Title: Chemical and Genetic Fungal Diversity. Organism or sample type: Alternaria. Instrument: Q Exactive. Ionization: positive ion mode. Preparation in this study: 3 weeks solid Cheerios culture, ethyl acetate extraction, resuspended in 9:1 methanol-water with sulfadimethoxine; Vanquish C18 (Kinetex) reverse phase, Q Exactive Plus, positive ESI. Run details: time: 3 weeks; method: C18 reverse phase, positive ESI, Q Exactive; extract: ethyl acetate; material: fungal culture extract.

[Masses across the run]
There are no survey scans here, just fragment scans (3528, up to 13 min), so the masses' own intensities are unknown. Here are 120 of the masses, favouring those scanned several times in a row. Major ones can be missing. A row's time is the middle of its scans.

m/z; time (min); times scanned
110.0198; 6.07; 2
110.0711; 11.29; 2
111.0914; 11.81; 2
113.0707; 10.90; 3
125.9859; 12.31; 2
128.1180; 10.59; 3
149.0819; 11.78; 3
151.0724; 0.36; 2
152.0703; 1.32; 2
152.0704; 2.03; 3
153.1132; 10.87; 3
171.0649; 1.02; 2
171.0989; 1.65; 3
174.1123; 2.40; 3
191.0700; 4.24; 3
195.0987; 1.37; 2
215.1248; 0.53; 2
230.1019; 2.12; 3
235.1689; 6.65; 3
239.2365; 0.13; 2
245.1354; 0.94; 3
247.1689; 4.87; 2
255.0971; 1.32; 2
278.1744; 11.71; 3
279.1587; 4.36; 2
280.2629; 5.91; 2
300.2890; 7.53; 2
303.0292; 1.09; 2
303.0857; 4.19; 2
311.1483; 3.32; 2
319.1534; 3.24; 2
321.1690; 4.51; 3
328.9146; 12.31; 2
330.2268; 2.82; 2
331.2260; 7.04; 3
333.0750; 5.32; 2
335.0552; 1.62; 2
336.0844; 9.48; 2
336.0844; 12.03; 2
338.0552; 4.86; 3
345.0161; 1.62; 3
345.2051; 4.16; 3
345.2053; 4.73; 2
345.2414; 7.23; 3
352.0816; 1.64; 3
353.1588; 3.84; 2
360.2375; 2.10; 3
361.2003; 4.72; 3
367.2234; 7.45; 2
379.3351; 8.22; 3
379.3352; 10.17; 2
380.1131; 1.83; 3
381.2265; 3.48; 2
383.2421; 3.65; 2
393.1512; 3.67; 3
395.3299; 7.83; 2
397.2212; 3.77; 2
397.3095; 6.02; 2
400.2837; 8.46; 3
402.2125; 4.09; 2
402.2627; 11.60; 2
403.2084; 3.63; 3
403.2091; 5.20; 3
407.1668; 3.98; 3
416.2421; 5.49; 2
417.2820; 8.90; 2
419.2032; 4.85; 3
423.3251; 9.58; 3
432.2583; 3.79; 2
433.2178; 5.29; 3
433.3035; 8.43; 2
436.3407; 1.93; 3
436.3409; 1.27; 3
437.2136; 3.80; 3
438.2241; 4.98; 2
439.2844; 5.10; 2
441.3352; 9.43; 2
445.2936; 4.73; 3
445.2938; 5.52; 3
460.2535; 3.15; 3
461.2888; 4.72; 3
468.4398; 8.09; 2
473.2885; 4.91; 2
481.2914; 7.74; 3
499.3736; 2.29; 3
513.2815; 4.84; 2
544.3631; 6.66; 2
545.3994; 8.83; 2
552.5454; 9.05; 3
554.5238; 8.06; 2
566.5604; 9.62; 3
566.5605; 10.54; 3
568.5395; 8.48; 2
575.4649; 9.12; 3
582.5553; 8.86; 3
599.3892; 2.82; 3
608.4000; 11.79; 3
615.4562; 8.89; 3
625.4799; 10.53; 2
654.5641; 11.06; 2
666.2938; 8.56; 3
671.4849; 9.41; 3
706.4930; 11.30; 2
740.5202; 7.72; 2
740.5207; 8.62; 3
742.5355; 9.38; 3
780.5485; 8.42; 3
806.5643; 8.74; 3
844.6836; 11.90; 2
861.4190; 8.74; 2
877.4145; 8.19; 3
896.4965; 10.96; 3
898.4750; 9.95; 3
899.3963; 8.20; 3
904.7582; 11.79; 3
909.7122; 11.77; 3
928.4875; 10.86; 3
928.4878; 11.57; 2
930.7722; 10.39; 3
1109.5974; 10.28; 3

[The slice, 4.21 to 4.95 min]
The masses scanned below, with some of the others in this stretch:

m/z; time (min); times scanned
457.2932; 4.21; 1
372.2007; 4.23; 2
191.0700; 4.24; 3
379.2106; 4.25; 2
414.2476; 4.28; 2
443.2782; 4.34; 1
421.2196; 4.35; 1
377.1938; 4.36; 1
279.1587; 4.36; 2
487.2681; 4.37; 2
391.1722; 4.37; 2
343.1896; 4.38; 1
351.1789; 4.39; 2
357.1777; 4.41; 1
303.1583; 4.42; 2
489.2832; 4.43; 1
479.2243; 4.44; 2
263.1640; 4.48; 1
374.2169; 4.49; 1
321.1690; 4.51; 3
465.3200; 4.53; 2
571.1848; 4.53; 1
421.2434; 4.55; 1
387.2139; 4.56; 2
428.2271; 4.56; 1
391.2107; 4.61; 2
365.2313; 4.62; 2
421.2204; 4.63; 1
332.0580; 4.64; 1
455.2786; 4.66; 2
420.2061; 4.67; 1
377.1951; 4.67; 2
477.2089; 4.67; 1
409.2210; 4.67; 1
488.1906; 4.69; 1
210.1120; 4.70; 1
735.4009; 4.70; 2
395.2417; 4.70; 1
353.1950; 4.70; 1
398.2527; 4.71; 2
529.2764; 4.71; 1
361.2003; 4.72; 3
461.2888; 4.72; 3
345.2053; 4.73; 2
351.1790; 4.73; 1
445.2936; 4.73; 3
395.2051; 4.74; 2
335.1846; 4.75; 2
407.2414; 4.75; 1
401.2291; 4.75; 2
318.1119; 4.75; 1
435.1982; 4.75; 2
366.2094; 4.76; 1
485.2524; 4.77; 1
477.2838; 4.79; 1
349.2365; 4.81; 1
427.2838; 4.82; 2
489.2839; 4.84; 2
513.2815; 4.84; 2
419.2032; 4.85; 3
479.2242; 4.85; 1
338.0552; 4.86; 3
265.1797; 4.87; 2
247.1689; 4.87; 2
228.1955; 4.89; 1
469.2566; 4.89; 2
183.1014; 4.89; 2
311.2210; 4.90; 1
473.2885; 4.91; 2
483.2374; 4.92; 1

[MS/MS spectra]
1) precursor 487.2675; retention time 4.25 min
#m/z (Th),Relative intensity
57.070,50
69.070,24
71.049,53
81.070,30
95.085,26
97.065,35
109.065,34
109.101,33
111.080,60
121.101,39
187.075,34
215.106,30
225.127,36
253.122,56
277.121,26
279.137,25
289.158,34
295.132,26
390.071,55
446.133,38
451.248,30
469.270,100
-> Neutral losses: 2 H2O to 451.248. Best ion formula, uncertain: C28H39O7+. A better scan would help confirm this.

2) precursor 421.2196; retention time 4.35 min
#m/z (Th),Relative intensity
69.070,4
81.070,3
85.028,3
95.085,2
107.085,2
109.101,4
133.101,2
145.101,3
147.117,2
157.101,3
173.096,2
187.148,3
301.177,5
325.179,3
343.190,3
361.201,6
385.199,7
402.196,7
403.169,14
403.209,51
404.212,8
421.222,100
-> Neutral losses: H2O to 403.209, 2 H2O to 385.199. Small ions: 145.101 C11H13+, 109.101 C8H13+, 85.028 C4H5O2+, 69.070 C5H9+. Tentative formulas, best first: C21H34NaO7+, score 0.57. Top candidate: [M+Na]+ of C21H34O7.

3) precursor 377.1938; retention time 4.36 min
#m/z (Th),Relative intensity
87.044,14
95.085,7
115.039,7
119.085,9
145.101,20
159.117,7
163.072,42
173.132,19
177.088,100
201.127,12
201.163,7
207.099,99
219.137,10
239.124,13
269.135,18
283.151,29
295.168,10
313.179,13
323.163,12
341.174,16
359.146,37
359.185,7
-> Neutral losses: 2 H2O to 341.174, 3 H2O to 323.163, CH2O2 + H2O to 313.179. Best ion formula, uncertain: C21H29O6+. A better scan would help confirm this. Some main peaks are unassigned, so the spectrum may be mixed.

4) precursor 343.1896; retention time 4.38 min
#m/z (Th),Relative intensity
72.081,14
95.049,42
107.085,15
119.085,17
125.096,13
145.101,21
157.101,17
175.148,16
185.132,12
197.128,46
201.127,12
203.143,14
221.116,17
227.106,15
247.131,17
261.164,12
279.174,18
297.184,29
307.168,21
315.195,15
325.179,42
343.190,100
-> Neutral losses: H2O to 325.179, 2 H2O to 307.168, CH2O2 to 297.184, CH2O2 + H2O to 279.174. Ion formula C21H27O4+; adduct and structure open.

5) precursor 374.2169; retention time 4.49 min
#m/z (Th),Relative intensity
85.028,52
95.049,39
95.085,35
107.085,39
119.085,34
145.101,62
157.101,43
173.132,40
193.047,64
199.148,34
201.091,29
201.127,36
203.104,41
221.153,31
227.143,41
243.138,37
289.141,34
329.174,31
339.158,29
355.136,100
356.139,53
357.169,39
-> Small ions: 173.132 C13H17+, 157.101 C12H13+, 145.101 C11H13+, 95.049 C6H7O+, 85.028 C4H5O2+.

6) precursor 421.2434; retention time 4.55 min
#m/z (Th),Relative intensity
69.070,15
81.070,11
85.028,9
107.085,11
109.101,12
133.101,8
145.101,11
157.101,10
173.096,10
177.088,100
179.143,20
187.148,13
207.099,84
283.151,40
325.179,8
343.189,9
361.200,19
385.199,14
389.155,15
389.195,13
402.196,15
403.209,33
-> Small ions: 145.101 C11H13+, 109.101 C8H13+, 107.085 C8H11+, 81.070 C6H9+, 69.070 C5H9+.

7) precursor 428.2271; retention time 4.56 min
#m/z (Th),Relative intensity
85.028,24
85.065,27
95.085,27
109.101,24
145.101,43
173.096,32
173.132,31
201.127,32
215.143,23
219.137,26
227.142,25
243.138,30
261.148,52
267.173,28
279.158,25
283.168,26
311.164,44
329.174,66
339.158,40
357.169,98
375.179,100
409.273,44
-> Likely formula C21H30O8 ([M+NH4]+, ion C21H34NO8+).

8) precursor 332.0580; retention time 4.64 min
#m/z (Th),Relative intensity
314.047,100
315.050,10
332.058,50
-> Neutral losses: H2O to 314.047. Tentative formulas, best first: C10H15NNaO10+, score 0.64; C16H14NO5S+, score 0.36. Top candidate: [M+Na]+ of C10H15NO10.

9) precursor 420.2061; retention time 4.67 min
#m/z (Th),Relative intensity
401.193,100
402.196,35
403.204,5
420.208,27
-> Likely formula C21H32O7 ([M+Na]+, ion C21H32NaO7+). What was isolated is the M+1 isotope of that ion.

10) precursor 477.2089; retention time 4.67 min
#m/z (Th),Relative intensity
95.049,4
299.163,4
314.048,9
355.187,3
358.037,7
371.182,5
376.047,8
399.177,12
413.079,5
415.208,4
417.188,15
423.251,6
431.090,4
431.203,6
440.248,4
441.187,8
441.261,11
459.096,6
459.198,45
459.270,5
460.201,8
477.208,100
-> Neutral losses: H2O to 459.198, 2 H2O to 441.187, CH2O2 to 431.203, C2H4O2 to 417.188. Small ions: 95.049 C6H7O+. Tentative formulas, best first: C23H34NaO9+, score 0.64; C29H33O4S+, score 0.28. Top candidate: [M+Na]+ of C23H34O9.

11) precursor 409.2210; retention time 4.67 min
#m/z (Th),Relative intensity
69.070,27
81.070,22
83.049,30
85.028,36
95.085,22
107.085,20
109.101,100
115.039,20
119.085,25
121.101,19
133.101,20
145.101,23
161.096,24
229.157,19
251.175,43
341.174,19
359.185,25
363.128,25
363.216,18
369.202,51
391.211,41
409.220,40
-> Neutral losses: H2O to 391.211, CH2O2 to 363.216. Likely formula C22H32O7 ([M+H]+, ion C22H33O7+).

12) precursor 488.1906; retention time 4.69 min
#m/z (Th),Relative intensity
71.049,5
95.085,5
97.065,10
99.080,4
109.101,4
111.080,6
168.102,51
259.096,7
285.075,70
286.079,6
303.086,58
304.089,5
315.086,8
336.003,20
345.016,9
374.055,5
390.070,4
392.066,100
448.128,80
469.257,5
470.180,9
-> Likely formula C25H29NO9 ([M+H]+, ion C25H30NO9+). Some main peaks are unassigned, so the spectrum may be mixed.

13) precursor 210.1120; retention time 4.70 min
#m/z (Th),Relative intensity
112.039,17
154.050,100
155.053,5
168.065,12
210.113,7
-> Neutral losses: C3H6 to 168.065, C4H8 to 154.050. Likely formula C11H15NO3 ([M+H]+, ion C11H16NO3+).

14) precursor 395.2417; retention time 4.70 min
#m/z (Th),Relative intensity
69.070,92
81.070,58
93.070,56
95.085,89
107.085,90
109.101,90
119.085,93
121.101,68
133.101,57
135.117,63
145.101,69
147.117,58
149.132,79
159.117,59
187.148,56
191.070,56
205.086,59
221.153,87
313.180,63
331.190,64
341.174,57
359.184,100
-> Likely formula C22H34O6 ([M+H]+, ion C22H35O6+). A better scan would help confirm this.

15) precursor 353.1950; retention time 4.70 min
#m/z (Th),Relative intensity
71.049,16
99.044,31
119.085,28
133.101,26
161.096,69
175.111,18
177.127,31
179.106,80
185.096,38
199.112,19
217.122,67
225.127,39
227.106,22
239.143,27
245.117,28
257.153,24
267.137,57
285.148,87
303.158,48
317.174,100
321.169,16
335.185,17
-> Ion formula C19H29O6+; adduct and structure open.

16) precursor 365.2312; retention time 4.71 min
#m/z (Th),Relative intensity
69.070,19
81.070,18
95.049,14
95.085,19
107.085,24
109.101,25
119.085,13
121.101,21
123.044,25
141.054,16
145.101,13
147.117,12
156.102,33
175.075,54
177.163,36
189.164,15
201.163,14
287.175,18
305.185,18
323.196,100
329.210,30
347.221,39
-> Neutral losses: H2O to 347.221, 2 H2O to 329.210. Likely formula C21H32O5 ([M+H]+, ion C21H33O5+).

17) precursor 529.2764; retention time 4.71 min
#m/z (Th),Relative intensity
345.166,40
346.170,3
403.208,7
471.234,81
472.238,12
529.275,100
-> Likely formula C28H42O8 ([M+Na]+, ion C28H42NaO8+).

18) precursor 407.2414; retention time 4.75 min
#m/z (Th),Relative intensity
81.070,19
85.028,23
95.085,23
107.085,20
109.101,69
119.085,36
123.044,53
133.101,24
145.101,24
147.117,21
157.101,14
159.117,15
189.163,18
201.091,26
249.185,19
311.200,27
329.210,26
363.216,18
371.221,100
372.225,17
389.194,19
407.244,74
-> Neutral losses: 2 H2O to 371.221. Likely formula C23H34O6 ([M+H]+, ion C23H35O6+).

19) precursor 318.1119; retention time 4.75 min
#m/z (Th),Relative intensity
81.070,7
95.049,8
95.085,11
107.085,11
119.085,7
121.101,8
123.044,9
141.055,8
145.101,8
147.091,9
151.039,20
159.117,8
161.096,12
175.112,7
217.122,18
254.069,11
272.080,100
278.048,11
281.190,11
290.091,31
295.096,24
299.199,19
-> Small ions: 147.091 C9H11N2+, 141.055 C7H9O3+, 123.044 C7H7O2+, 107.085 C8H11+, 95.085 C7H11+.

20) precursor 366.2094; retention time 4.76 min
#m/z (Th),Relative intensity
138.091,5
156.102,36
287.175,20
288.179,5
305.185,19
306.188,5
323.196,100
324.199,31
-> Small ions: 156.102 C8H14NO2+, 138.091 C8H12NO+.

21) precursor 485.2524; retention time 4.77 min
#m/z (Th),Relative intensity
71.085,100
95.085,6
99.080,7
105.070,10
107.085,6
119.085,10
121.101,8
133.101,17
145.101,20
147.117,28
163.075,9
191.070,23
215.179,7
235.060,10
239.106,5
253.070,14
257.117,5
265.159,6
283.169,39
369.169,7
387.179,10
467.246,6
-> Best ion formula, uncertain: C28H37O7+.

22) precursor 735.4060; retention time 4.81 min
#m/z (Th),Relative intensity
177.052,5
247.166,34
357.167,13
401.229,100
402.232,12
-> Likely formula C41H60O10 ([M+Na]+, ion C41H60NaO10+). Another ion of the same compound would help confirm this.

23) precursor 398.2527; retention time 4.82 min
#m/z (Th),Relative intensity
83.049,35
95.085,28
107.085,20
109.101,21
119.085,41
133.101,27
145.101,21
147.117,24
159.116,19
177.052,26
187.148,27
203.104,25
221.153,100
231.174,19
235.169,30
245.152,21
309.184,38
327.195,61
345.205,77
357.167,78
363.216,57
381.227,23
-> Likely formula C21H32O6 ([M+NH4]+, ion C21H36NO6+).

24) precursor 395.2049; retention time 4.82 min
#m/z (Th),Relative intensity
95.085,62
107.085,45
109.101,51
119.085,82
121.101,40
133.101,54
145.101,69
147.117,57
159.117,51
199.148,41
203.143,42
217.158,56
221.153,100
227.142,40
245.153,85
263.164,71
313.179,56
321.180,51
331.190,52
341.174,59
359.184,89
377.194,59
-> Neutral losses: H2O to 377.194, 2 H2O to 359.184, 3 H2O to 341.174, C5H8O4 to 263.164. Small ions: 147.117 C11H15+, 145.101 C11H13+, 133.101 C10H13+, 119.085 C9H11+, 95.085 C7H11+. Tentative formulas, best first: C21H31O7+, score 0.84. Top candidate: [M+H]+ of C21H30O7. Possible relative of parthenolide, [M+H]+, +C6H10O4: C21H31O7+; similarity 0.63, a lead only.

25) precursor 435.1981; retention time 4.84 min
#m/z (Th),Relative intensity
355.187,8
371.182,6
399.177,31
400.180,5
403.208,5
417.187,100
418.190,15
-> Likely formula C21H32O8 ([M+Na]+, ion C21H32NaO8+).

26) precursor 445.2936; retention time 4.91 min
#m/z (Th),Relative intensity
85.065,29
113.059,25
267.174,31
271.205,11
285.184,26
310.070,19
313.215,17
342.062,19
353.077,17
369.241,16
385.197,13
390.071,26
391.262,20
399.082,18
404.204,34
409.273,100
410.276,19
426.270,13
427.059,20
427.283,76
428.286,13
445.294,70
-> Neutral losses: H2O to 427.283, 2 H2O to 409.273, 3 H2O to 391.262. Likely formula C27H40O5 ([M+H]+, ion C27H41O5+). Class: Steroids and steroid derivatives.

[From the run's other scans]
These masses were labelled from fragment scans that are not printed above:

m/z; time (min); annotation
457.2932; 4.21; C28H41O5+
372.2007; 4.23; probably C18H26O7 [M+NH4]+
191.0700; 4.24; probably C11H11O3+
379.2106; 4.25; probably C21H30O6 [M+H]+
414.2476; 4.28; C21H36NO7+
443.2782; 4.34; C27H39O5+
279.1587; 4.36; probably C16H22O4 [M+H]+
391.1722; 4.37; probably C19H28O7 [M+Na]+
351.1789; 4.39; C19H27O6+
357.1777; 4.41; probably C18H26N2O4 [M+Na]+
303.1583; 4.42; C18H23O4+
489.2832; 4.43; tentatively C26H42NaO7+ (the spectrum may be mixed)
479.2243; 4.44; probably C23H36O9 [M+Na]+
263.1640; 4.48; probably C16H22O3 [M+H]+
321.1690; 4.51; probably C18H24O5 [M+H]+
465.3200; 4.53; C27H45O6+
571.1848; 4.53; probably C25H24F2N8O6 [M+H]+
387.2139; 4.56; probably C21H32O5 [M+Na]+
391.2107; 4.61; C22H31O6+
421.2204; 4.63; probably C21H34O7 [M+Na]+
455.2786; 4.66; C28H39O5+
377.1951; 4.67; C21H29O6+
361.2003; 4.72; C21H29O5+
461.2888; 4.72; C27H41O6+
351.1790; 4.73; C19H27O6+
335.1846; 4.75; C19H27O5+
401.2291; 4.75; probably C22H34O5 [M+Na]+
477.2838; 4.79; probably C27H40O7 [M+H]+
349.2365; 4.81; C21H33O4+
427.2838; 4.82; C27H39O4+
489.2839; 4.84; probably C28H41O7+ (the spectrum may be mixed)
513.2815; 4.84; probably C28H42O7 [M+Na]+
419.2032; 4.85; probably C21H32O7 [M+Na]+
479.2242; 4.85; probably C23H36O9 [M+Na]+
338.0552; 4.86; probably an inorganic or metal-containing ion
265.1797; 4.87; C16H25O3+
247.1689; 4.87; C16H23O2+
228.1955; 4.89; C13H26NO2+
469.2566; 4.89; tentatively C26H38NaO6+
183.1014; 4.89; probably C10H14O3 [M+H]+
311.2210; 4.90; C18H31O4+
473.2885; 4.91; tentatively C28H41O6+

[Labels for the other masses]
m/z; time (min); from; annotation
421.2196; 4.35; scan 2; not assigned
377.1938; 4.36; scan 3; tentatively C21H29O6+ (the spectrum may be mixed)
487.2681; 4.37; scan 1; tentatively C28H39O7+
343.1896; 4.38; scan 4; C21H27O4+
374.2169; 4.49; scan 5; not assigned
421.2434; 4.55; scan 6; not assigned
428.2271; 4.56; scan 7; probably C21H30O8 [M+NH4]+
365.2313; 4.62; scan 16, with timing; probably [M+H]+ of the molecule that gives 387.2139 (C21H32O5)
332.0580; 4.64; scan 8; not assigned
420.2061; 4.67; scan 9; perhaps an isotope peak of C21H32NaO7+
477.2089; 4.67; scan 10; not assigned
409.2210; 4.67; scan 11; probably C22H32O7 [M+H]+
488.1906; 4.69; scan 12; probably C25H29NO9 [M+H]+ (the spectrum may be mixed)
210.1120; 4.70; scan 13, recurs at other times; probably C11H15NO3 [M+H]+ (perhaps background, or a peak's tail)
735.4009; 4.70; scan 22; probably C41H60O10 [M+Na]+
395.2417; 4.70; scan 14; probably C22H34O6 [M+H]+
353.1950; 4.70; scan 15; C19H29O6+
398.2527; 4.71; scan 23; probably C21H32O6 [M+NH4]+
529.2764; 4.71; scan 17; probably C28H42O8 [M+Na]+
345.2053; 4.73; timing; probably [M+H-2H2O]+ of the molecule that gives 398.2527 (C21H32O6)
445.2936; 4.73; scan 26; probably C27H40O5 [M+H]+
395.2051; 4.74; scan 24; not assigned
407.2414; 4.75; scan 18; probably C23H34O6 [M+H]+
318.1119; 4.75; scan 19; not assigned
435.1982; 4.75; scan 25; probably C21H32O8 [M+Na]+
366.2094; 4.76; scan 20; not assigned
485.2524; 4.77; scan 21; tentatively C28H37O7+
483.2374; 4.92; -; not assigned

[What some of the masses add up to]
- At 4.56 min, 2 masses probably come from one molecule, C21H32O5: 387.2139 [M+Na]+ and 365.2313 [M+H]+.
- At 4.71 min, 2 masses probably come from one molecule, C21H32O6: 398.2527 [M+NH4]+ and 345.2053 [M+H-2H2O]+.